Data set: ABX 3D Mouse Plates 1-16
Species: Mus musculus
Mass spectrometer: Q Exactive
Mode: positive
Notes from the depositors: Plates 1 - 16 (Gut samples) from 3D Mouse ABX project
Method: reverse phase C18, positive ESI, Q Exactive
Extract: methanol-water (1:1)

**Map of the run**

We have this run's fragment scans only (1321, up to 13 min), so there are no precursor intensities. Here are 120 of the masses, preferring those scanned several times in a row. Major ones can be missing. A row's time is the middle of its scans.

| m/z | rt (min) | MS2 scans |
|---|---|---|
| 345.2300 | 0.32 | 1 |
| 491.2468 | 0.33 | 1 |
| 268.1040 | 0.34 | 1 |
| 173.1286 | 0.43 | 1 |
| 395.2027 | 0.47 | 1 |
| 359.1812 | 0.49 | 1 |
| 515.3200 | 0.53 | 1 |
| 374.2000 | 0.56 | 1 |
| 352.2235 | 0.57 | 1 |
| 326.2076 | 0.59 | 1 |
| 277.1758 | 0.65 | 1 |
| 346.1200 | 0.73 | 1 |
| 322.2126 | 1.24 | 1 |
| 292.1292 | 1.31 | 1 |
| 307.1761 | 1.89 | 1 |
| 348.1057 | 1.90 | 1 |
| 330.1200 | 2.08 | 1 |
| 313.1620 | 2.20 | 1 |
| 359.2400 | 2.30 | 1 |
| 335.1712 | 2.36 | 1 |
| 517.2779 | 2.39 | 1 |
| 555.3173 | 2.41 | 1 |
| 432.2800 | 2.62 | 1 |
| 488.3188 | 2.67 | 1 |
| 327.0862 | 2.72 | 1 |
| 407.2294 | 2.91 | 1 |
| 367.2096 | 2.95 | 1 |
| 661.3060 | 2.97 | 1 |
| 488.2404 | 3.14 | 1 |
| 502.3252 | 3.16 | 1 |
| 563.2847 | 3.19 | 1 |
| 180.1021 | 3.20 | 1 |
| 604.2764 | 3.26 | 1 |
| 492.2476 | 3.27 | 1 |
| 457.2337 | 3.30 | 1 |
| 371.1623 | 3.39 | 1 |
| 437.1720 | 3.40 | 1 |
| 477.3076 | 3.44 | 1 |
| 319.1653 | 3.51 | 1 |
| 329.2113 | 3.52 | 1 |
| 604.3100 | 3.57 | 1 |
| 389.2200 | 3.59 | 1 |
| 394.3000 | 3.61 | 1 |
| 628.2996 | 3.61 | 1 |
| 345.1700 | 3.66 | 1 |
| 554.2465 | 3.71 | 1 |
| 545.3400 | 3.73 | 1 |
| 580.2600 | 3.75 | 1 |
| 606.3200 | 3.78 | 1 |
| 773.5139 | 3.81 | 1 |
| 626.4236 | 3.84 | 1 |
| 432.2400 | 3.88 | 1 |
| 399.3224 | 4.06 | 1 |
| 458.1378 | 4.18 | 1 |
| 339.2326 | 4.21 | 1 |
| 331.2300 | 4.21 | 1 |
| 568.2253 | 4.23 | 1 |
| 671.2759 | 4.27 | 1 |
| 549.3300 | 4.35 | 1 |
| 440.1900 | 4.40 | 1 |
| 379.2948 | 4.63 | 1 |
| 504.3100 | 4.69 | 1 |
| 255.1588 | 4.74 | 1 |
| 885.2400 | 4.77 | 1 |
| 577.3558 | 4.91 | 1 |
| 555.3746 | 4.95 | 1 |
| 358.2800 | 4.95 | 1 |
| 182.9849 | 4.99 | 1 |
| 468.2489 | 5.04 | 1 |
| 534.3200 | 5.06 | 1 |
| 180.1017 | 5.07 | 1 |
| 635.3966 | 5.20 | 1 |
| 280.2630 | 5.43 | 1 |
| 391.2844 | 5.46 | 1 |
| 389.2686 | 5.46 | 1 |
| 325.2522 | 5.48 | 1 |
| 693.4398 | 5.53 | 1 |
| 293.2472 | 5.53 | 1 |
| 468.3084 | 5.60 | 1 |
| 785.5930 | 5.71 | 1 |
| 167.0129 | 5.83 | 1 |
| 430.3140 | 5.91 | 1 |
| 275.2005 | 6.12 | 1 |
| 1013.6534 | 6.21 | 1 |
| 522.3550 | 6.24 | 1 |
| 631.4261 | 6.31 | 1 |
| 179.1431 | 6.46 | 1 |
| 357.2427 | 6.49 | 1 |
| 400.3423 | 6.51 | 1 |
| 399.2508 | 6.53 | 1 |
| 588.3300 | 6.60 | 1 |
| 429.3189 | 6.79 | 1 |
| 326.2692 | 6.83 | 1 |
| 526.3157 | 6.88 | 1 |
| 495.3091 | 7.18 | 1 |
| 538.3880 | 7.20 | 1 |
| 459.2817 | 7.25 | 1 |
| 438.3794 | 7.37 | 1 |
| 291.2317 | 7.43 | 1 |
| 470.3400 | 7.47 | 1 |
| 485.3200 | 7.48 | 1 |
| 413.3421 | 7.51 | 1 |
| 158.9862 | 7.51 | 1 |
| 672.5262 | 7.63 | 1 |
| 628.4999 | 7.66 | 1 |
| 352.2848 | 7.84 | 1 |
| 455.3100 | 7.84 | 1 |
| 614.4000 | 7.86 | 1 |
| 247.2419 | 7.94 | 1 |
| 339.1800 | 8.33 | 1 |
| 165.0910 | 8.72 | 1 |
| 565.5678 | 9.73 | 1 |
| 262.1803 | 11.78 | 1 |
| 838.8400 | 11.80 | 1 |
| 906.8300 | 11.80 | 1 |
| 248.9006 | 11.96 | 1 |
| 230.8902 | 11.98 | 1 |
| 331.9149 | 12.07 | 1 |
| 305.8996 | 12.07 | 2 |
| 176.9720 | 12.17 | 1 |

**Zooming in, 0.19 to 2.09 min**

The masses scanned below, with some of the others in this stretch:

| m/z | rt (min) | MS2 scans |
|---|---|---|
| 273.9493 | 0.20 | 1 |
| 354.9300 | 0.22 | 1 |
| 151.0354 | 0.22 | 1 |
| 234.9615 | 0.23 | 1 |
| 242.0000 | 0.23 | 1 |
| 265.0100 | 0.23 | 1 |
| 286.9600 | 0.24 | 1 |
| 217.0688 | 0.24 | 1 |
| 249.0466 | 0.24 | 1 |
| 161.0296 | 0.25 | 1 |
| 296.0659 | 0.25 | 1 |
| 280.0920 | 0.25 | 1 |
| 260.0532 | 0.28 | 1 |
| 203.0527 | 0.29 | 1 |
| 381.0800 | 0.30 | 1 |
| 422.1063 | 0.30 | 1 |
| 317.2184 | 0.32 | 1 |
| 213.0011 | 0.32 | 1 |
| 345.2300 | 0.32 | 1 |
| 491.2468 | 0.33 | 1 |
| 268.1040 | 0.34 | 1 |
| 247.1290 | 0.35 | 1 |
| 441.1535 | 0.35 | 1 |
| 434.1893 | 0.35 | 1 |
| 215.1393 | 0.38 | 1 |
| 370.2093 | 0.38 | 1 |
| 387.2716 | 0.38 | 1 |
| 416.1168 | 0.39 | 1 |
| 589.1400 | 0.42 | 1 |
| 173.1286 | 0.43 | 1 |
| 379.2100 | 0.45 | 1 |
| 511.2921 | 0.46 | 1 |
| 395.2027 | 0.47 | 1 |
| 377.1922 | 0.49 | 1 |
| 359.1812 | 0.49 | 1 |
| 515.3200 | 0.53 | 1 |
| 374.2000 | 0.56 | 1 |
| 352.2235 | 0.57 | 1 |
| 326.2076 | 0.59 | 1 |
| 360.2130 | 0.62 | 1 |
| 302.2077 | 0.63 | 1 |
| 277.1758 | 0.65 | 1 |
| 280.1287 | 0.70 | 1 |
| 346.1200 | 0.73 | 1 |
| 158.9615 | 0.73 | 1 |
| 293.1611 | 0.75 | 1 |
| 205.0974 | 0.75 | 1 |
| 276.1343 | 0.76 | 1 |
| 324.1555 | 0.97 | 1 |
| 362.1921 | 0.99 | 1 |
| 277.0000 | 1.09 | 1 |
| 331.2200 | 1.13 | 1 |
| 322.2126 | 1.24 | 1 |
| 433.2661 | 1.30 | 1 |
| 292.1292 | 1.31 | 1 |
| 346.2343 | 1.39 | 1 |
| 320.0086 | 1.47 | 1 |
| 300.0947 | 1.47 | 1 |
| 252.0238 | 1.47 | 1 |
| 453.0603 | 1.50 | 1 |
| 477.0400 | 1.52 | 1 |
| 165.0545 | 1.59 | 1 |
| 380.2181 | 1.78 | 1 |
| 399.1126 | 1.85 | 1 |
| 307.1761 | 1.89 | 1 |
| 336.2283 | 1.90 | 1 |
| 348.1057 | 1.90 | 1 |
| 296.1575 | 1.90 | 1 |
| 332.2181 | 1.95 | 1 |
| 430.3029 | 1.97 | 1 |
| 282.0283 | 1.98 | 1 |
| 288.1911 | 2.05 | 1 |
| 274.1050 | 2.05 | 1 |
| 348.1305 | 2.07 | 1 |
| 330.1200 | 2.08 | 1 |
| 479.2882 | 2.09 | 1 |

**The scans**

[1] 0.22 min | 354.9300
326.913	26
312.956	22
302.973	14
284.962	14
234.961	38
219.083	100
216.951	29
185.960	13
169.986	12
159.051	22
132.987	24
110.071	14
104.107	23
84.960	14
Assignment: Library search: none. Formula: undetermined. By mass alone: 110.071 C5H8N3+, 104.107 C5H14NO+. Often a marker: 104.107 (choline); isomers are possible.

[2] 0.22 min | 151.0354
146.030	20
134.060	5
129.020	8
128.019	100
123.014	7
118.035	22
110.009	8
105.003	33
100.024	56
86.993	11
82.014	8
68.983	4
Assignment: Likely magnesium adduct ion: MgC5H7N2O2+.

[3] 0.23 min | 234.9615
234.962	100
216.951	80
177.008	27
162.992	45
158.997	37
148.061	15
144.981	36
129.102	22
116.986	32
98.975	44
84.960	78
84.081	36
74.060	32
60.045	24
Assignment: Likely inorganic or metal-containing ion. A better scan would help confirm this.

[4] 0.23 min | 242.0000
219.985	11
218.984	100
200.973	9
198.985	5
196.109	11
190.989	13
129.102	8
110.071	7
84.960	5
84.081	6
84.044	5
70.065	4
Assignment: Likely inorganic or metal-containing ion. A better scan would help confirm this.

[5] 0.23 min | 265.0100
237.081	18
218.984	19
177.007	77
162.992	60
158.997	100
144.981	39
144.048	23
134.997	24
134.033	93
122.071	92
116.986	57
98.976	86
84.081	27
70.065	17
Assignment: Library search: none. Formula: undetermined.

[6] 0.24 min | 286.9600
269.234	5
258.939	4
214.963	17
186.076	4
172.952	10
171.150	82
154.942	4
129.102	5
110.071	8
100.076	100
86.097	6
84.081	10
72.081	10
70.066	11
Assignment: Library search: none. Formula: undetermined. By mass alone: 86.097 C5H12N+, 84.081 C5H10N+, 72.081 C4H10N+, 70.066 C4H8N+.

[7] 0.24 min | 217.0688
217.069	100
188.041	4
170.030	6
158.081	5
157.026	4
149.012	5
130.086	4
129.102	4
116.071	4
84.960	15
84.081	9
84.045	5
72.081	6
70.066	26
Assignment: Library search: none. Formula: undetermined. By mass alone: 84.045 C4H6NO+, 70.066 C4H8N+. Often a marker: 84.045 (glutamate or glutamine fragment), 70.066 (proline immonium); isomers are possible.

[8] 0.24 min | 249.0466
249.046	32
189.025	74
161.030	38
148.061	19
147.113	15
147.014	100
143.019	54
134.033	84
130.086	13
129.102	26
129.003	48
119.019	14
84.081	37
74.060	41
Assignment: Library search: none. Formula: undetermined. Neutral losses: C2H4O2 to 189.025. By mass alone: 74.060 C3H8NO+.

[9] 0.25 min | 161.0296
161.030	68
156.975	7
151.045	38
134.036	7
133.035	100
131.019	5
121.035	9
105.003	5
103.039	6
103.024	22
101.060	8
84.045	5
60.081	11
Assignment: Likely magnesium adduct ion: MgC4H9O5+.

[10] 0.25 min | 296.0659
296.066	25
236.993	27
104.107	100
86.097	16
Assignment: [M+K]+ of C8H20NO6P, probably Glycero-3-phosphocholine, C[N+](C)(C)CCOP(=O)([O-])OCC(O)CO. Class: Glycerophospholipids.
Annotated peaks:
  86.097: C5H12N+
  104.107: C5H14NO+ choline
  236.993: C5H11KO6P+ (piece *CCOP(=O)([O-])OCC(O)CO)
  296.066: C8H20KNO6P+ (precursor)
Chance of each structure for C8H20NO6P [M+K]+:
  Glycero-3-phosphocholine, C[N+](C)(C)CCOP(=O)([O-])OCC(O)CO (87%)
  none of these (13%)

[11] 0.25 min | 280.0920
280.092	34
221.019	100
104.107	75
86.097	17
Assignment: Elutes with scan 10, and the two masses fit one molecule, C8H20NO6P, as [M+K]+ there and [M+Na]+ here. Glycero-3-phosphocholine, C[N+](C)(C)CCOP(=O)([O-])OCC(O)CO; C8H20NO6P, [M+Na]+. No standard was run. Class: Glycerophospholipids.
Annotated peaks:
  86.097: C5H12N+
  104.107: C5H14NO+ choline
  221.019: C5H11NaO6P+ (piece *CCOP(=O)([O-])OCC(O)CO)
  280.092: C8H20NNaO6P+ (precursor)
Chance of each structure for C8H20NO6P [M+Na]+:
  Glycero-3-phosphocholine, C[N+](C)(C)CCOP(=O)([O-])OCC(O)CO (98%)
  none of these (2%)

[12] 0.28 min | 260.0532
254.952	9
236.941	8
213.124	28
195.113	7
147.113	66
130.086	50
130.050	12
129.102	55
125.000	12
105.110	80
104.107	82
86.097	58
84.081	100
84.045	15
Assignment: Tentative composition C6H15NO8P+. The call may need more than this one scan.
Annotated peaks:
  84.045: C4H6NO+
  84.081: C5H10N+
  86.097: C5H12N+
  104.107: C5H14NO+
  125.000: C2H6O4P+
  130.050: C5H8NO3+
  130.086: C6H12NO2+
Chance of each structure for C6H14NO8P [M+H]+:
  glycero-3-phosphoserine, NC(COP(=O)(O)OCC(O)CO)C(=O)O (46%)
  none of these (54%)

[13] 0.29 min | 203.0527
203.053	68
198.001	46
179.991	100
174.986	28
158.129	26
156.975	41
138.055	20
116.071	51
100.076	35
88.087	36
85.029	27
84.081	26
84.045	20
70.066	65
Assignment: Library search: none. Formula: undetermined. By mass alone: 138.055 C7H8NO2+, 84.045 C4H6NO+. Often a marker: 84.045 (glutamate or glutamine fragment); isomers are possible.

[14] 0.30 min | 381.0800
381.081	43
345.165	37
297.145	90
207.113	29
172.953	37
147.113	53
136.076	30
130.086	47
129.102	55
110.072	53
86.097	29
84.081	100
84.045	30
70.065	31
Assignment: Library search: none. Formula: undetermined. By mass alone: 147.113 C6H15N2O2+, 136.076 C8H10NO+, 130.086 C6H12NO2+, 129.102 C6H13N2O+, 110.072 C5H8N3+, 86.097 C5H12N+, 84.081 C5H10N+, 84.045 C4H6NO+, 70.065 C4H8N+. Often a marker: 136.076 (tyrosine immonium), 110.072 (histidine immonium), 86.097 (leucine or isoleucine immonium); isomers are possible.

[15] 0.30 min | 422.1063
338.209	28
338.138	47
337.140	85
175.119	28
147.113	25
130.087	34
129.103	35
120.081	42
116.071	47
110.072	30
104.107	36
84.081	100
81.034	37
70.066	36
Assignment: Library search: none. Formula: undetermined. By mass alone: 147.113 C6H15N2O2+, 130.087 C6H12NO2+, 129.103 C6H13N2O+, 120.081 C8H10N+, 116.071 C5H10NO2+, 110.072 C5H8N3+, 104.107 C5H14NO+, 84.081 C5H10N+, 81.034 C5H5O+, 70.066 C4H8N+. Often a marker: 120.081 (phenylalanine immonium), 110.072 (histidine immonium), 104.107 (choline); isomers are possible.

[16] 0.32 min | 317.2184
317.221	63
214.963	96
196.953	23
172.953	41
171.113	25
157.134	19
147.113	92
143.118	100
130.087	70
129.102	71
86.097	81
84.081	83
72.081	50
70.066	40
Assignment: C14H29N4O4+; most likely C14H28N4O4 as [M+H]+. No structure assigned. Class: Polypeptides.
Annotated peaks:
  70.066: C4H8N+
  72.081: C4H10N+
  84.081: C5H10N+
  86.097: C5H12N+
  129.102: C6H13N2O+
  130.087: C6H12NO2+
  143.118: C7H15N2O+
  147.113: C6H15N2O2+
  157.134: C8H17N2O+
  171.113: C8H15N2O2+
  317.221: C14H29N4O4+ (precursor)
Chance of each structure for C14H28N4O4 [M+H]+:
  leucylglycyllysine, CC(C)CC(N)C(=O)NCC(=O)NC(CCCCN)C(=O)O (9%)
  isoleucylglycyllysine, CCC(C)C(N)C(=O)NCC(=O)NC(CCCCN)C(=O)O (7%)
  glycylisoleucyllysine, CCC(C)C(NC(=O)CN)C(=O)NC(CCCCN)C(=O)O (4%)
  none of these (80%)

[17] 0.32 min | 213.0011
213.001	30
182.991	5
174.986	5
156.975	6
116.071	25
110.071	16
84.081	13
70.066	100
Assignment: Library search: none. Formula: undetermined.

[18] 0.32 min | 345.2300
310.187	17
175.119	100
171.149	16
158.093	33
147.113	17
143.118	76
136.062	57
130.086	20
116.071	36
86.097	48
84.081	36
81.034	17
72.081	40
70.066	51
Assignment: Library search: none. Formula: undetermined. By mass alone: 171.149 C9H19N2O+, 158.093 C6H12N3O2+, 147.113 C6H15N2O2+, 143.118 C7H15N2O+, 136.062 C5H6N5+, 116.071 C5H10NO2+, 86.097 C5H12N+, 84.081 C5H10N+, 81.034 C5H5O+, 72.081 C4H10N+, 70.066 C4H8N+. Often a marker: 136.062 (protonated adenine), 86.097 (leucine or isoleucine immonium), 84.081 (lysine or pipecolate immonium); isomers are possible.

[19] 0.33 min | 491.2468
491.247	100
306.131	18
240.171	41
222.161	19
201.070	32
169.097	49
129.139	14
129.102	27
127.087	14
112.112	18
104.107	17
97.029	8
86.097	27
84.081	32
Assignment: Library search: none. Formula: undetermined. By mass alone: 169.097 C8H13N2O2+, 129.139 C7H17N2+, 129.102 C6H13N2O+, 127.087 C6H11N2O+, 112.112 C7H14N+, 104.107 C5H14NO+, 97.029 C5H5O2+, 86.097 C5H12N+, 84.081 C5H10N+. Often a marker: 104.107 (choline), 86.097 (leucine or isoleucine immonium), 84.081 (lysine or pipecolate immonium); isomers are possible.

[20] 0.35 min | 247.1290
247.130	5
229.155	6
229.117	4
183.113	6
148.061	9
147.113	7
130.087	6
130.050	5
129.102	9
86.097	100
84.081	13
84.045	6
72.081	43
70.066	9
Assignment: C10H19N2O5+; most likely C10H18N2O5 as [M+H]+. No structure assigned. Class: Carboxylic acids and derivatives.
Annotated peaks:
  70.066: C4H8N+
  72.081: C4H10N+
  84.045: C4H6NO+
  84.081: C5H10N+
  86.097: C5H12N+
  129.102: C6H13N2O+
  130.050: C5H8NO3+
  130.087: C6H12NO2+
  147.113: C6H15N2O2+
  148.061: C5H10NO4+
  183.113: C9H15N2O2+
  247.130: C10H19N2O5+ (precursor)
Chance of each structure for C10H18N2O5 [M+H]+:
  Ile-Asp, CCC(C)C(N)C(=O)NC(CC(=O)O)C(=O)O (13%)
  Leu-Asp, CC(C)CC(N)C(=O)NC(CC(=O)O)C(=O)O (11%)
  Asp-Ile, CCC(C)C(NC(=O)C(N)CC(=O)O)C(=O)O (7%)
  none of these (69%)

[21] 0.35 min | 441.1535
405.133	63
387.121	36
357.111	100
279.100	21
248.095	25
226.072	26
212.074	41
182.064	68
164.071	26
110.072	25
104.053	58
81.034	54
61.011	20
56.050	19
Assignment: C16H29N2O10S+; most likely C16H28N2O10S as [M+H]+. No structure assigned.
Annotated peaks:
  56.050: C3H6N+
  61.011: C2H5S+
  81.034: C5H5O+
  104.053: C4H10NS+
  164.071: C9H10NO2+
  182.064: C9H12NOS+
  212.074: C10H14NO2S+
  226.072: C10H12NO5+
  248.095: C10H18NO4S+
  279.100: C10H19N2O5S+
  357.111: C15H21N2O6S+
  387.121: C16H23N2O7S+
  405.133: C16H25N2O8S+
Chance of each structure for C16H28N2O10S [M+H]+:
  CSCCC(NCC(=O)C(O)C(O)C(O)CO)C(=O)NC(CCC(=O)O)C(=O)O (in silico) (19%)
  none of these (81%)

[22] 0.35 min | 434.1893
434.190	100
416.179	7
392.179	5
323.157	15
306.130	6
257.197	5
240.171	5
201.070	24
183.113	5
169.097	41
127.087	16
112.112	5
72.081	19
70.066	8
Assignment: C17H32N5O4S2+; most likely C17H31N5O4S2 as [M+H]+. No structure assigned. Class: Carboxylic acids and derivatives.
Annotated peaks:
  70.066: C4H8N+
  72.081: C4H10N+
  112.112: C7H14N+
  127.087: C6H11N2O+
  169.097: C8H13N2O2+
  183.113: C9H15N2O2+
  240.171: C12H22N3O2+
  257.197: C12H25N4O2+
  306.130: C12H24N3O2S2+
  323.157: C12H27N4O2S2+
  392.179: C15H30N5O3S2+
  416.179: C17H30N5O3S2+
  434.190: C17H32N5O4S2+ (precursor)

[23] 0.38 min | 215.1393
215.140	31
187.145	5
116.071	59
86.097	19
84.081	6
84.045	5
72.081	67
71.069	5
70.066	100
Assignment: Likely Valylproline, CC(C)C(N)C(=O)N1CCCC1C(=O)O or a close isomer (C10H18N2O3, [M+H]+). Class: Carboxylic acids and derivatives.
Annotated peaks:
  70.066: C4H8N+
  72.081: C4H10N+
  84.045: C4H6NO+
  84.081: C5H10N+
  86.097: C5H12N+
  116.071: C5H10NO2+
  187.145: C9H19N2O2+
  215.140: C10H19N2O3+ (precursor)

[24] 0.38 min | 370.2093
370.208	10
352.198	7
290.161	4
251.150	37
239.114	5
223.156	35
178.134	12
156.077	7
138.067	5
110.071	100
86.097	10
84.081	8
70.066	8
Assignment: Tentatively CCC(C)C(NC(=O)C(N)Cc1cnc[nH]1)C(=O)NC(C(=O)O)C(C)O or a related isomer (C16H27N5O5, [M+H]+).
Annotated peaks:
  70.066: C4H8N+
  84.081: C5H10N+
  86.097: C5H12N+
  110.071: C5H8N3+
  138.067: C6H8N3O+
  156.077: C6H10N3O2+
  178.134: C10H16N3+
  223.156: C11H19N4O+
  239.114: C10H15N4O3+
  251.150: C12H19N4O2+
  290.161: C14H20N5O2+
  352.198: C16H26N5O4+
  370.208: C16H28N5O5+ (precursor)

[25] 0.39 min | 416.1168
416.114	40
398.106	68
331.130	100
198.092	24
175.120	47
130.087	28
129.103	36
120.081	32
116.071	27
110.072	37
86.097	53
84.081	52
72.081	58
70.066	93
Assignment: The ion is C15H23NNaO11+. This ion alone may not settle the call.
Annotated peaks:
  70.066: C4H8N+
  72.081: C4H10N+
  84.081: C5H10N+
  86.097: C5H12N+
  116.071: C5H10NO2+
  120.081: C8H10N+
  130.087: C6H12NO2+
  198.092: C13H12NO+
  398.106: C15H21NNaO10+
  416.114: C15H23NNaO11+ (precursor)

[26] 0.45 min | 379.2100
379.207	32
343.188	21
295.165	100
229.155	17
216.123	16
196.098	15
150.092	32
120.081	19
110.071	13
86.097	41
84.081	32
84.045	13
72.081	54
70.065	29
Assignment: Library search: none. Formula candidates: C17H27N6O4+, score 0.27. Neutral losses: 2 H2O to 343.188. By mass alone: 150.092 C9H12NO+, 120.081 C8H10N+, 110.071 C5H8N3+, 86.097 C5H12N+, 84.081 C5H10N+, 84.045 C4H6NO+, 72.081 C4H10N+, 70.065 C4H8N+. Often a marker: 120.081 (phenylalanine immonium), 84.081 (lysine or pipecolate immonium), 70.065 (proline immonium); isomers are possible.

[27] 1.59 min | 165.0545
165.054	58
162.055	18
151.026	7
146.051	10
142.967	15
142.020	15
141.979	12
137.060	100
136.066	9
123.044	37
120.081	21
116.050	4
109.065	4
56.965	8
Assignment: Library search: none. Formula candidates: C9H9O3+, score 0.35. Neutral losses: CO to 137.060, C2H2O to 123.044. By mass alone: 123.044 C7H7O2+.

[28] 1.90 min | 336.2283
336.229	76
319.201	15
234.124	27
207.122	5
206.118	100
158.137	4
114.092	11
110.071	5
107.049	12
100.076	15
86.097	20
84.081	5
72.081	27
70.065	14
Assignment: C18H30N3O3+; most likely C18H29N3O3 as [M+H]+. No structure assigned.
Annotated peaks:
  70.065: C4H8N+
  72.081: C4H10N+
  84.081: C5H10N+
  86.097: C5H12N+
  100.076: C5H10NO+
  107.049: C7H7O+
  110.071: C5H8N3+
  114.092: C6H12NO+
  206.118: C12H16NO2+
  234.124: C12H16N3O2+
  319.201: C18H27N2O3+
  336.229: C18H30N3O3+ (precursor)
Chance of each structure for C18H29N3O3 [M+H]+:
  CC(=O)NCCCCNCCCNC(=O)CCc1ccc(O)cc1 (in silico) (15%)
  CC(=O)NCCCNCCCCNC(=O)CCc1ccc(O)cc1 (in silico) (3%)
  none of these (82%)

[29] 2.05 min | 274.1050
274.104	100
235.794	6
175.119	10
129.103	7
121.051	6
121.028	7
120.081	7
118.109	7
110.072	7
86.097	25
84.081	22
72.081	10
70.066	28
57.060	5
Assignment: Tentative composition C13H17NNaO4+.
Annotated peaks:
  70.066: C4H8N+
  72.081: C4H10N+
  84.081: C5H10N+
  86.097: C5H12N+
  120.081: C8H10N+
  121.028: C7H5O2+
  274.104: C13H17NNaO4+ (precursor)

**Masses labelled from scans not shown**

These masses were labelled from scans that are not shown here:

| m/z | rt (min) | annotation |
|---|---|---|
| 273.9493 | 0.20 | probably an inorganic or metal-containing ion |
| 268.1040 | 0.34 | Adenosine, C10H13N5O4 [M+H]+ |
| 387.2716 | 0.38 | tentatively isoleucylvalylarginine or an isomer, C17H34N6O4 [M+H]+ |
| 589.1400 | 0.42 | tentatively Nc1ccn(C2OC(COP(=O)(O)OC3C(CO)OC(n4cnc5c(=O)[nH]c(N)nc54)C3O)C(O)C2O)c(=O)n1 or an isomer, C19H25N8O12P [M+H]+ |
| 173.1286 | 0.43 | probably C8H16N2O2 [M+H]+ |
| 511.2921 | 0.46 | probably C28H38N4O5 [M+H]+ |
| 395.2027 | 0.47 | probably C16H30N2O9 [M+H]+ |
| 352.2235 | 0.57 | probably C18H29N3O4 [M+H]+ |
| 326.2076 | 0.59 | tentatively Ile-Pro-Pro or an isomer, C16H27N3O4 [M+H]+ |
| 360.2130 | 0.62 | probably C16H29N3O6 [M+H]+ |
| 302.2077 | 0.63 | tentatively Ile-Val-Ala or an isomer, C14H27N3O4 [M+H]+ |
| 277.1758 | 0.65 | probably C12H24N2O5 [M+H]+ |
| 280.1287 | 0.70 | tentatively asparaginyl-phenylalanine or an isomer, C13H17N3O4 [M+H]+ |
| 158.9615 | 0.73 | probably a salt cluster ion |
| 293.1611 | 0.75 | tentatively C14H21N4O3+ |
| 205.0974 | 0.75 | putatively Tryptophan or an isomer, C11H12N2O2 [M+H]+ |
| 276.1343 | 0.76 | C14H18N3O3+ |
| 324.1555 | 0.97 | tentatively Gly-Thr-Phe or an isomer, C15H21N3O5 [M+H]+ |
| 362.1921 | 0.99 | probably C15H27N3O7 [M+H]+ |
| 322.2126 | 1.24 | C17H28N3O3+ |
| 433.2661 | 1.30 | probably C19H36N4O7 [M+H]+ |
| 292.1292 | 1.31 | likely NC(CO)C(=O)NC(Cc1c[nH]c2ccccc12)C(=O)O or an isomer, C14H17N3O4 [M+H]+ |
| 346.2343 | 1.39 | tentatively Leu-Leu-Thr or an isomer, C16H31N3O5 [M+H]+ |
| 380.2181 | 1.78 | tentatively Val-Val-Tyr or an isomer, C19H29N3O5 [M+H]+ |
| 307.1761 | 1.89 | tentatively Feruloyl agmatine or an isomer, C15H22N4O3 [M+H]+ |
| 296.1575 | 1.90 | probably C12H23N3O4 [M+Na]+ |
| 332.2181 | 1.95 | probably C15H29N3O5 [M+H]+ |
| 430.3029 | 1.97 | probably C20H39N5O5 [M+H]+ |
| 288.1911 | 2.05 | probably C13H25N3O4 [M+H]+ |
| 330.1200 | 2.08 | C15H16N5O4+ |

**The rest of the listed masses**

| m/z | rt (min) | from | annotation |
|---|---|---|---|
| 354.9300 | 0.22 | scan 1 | no label |
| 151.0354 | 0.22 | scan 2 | probably a magnesium adduct ion |
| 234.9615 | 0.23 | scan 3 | probably an inorganic or metal-containing ion |
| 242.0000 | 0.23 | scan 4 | probably an inorganic or metal-containing ion |
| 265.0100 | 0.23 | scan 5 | no label |
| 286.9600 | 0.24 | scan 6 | no label |
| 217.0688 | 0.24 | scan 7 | no label |
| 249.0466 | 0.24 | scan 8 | no label |
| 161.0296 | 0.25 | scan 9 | probably a magnesium adduct ion |
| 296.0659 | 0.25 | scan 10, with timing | probably [M+K]+ of the molecule that gives 280.0920 (Glycero-3-phosphocholine) |
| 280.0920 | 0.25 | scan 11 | Glycero-3-phosphocholine, C8H20NO6P [M+Na]+ |
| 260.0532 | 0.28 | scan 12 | tentatively C6H15NO8P+ |
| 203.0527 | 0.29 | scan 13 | no label |
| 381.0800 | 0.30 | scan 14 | no label |
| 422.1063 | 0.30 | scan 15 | no label |
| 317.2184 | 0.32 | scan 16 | probably C14H28N4O4 [M+H]+ |
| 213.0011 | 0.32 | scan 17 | no label |
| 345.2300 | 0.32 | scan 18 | no label |
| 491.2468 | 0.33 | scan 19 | no label |
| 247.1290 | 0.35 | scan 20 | probably C10H18N2O5 [M+H]+ |
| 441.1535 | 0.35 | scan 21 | probably C16H28N2O10S [M+H]+ |
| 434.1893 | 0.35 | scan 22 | probably C17H31N5O4S2 [M+H]+ |
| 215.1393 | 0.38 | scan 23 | likely Valylproline or an isomer, C10H18N2O3 [M+H]+ |
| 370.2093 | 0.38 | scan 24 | tentatively CCC(C)C(NC(=O)C(N)Cc1cnc[nH]1)C(=O)NC(C(=O)O)C(C)O or an isomer, C16H27N5O5 [M+H]+ |
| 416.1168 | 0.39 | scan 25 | probably C15H23NNaO11+ |
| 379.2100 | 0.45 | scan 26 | no label |
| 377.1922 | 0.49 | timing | probably [M+H-H2O]+ of the molecule that gives 395.2027 (C16H30N2O9) |
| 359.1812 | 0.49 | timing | probably [M+H-2H2O]+ of the molecule that gives 395.2027 (C16H30N2O9) |
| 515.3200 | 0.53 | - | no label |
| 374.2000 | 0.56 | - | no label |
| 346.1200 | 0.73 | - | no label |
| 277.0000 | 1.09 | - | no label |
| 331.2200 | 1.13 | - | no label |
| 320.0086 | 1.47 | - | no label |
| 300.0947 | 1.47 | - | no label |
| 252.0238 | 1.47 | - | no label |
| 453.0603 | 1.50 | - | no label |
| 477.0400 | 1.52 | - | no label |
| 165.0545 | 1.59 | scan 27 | no label |
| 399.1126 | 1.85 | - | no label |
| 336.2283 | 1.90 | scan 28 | probably C18H29N3O3 [M+H]+ |
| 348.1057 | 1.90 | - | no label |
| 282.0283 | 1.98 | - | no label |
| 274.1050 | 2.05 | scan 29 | tentatively C13H17NNaO4+ |
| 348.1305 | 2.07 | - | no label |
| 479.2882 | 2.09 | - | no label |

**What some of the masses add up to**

- At 0.25 min, 2 masses probably come from one molecule, Glycero-3-phosphocholine (C8H20NO6P): 280.0920 [M+Na]+ and 296.0659 [M+K]+.
- At 0.47 min, 3 masses probably come from one molecule, C16H30N2O9: 395.2027 [M+H]+, 377.1922 [M+H-H2O]+ and 359.1812 [M+H-2H2O]+.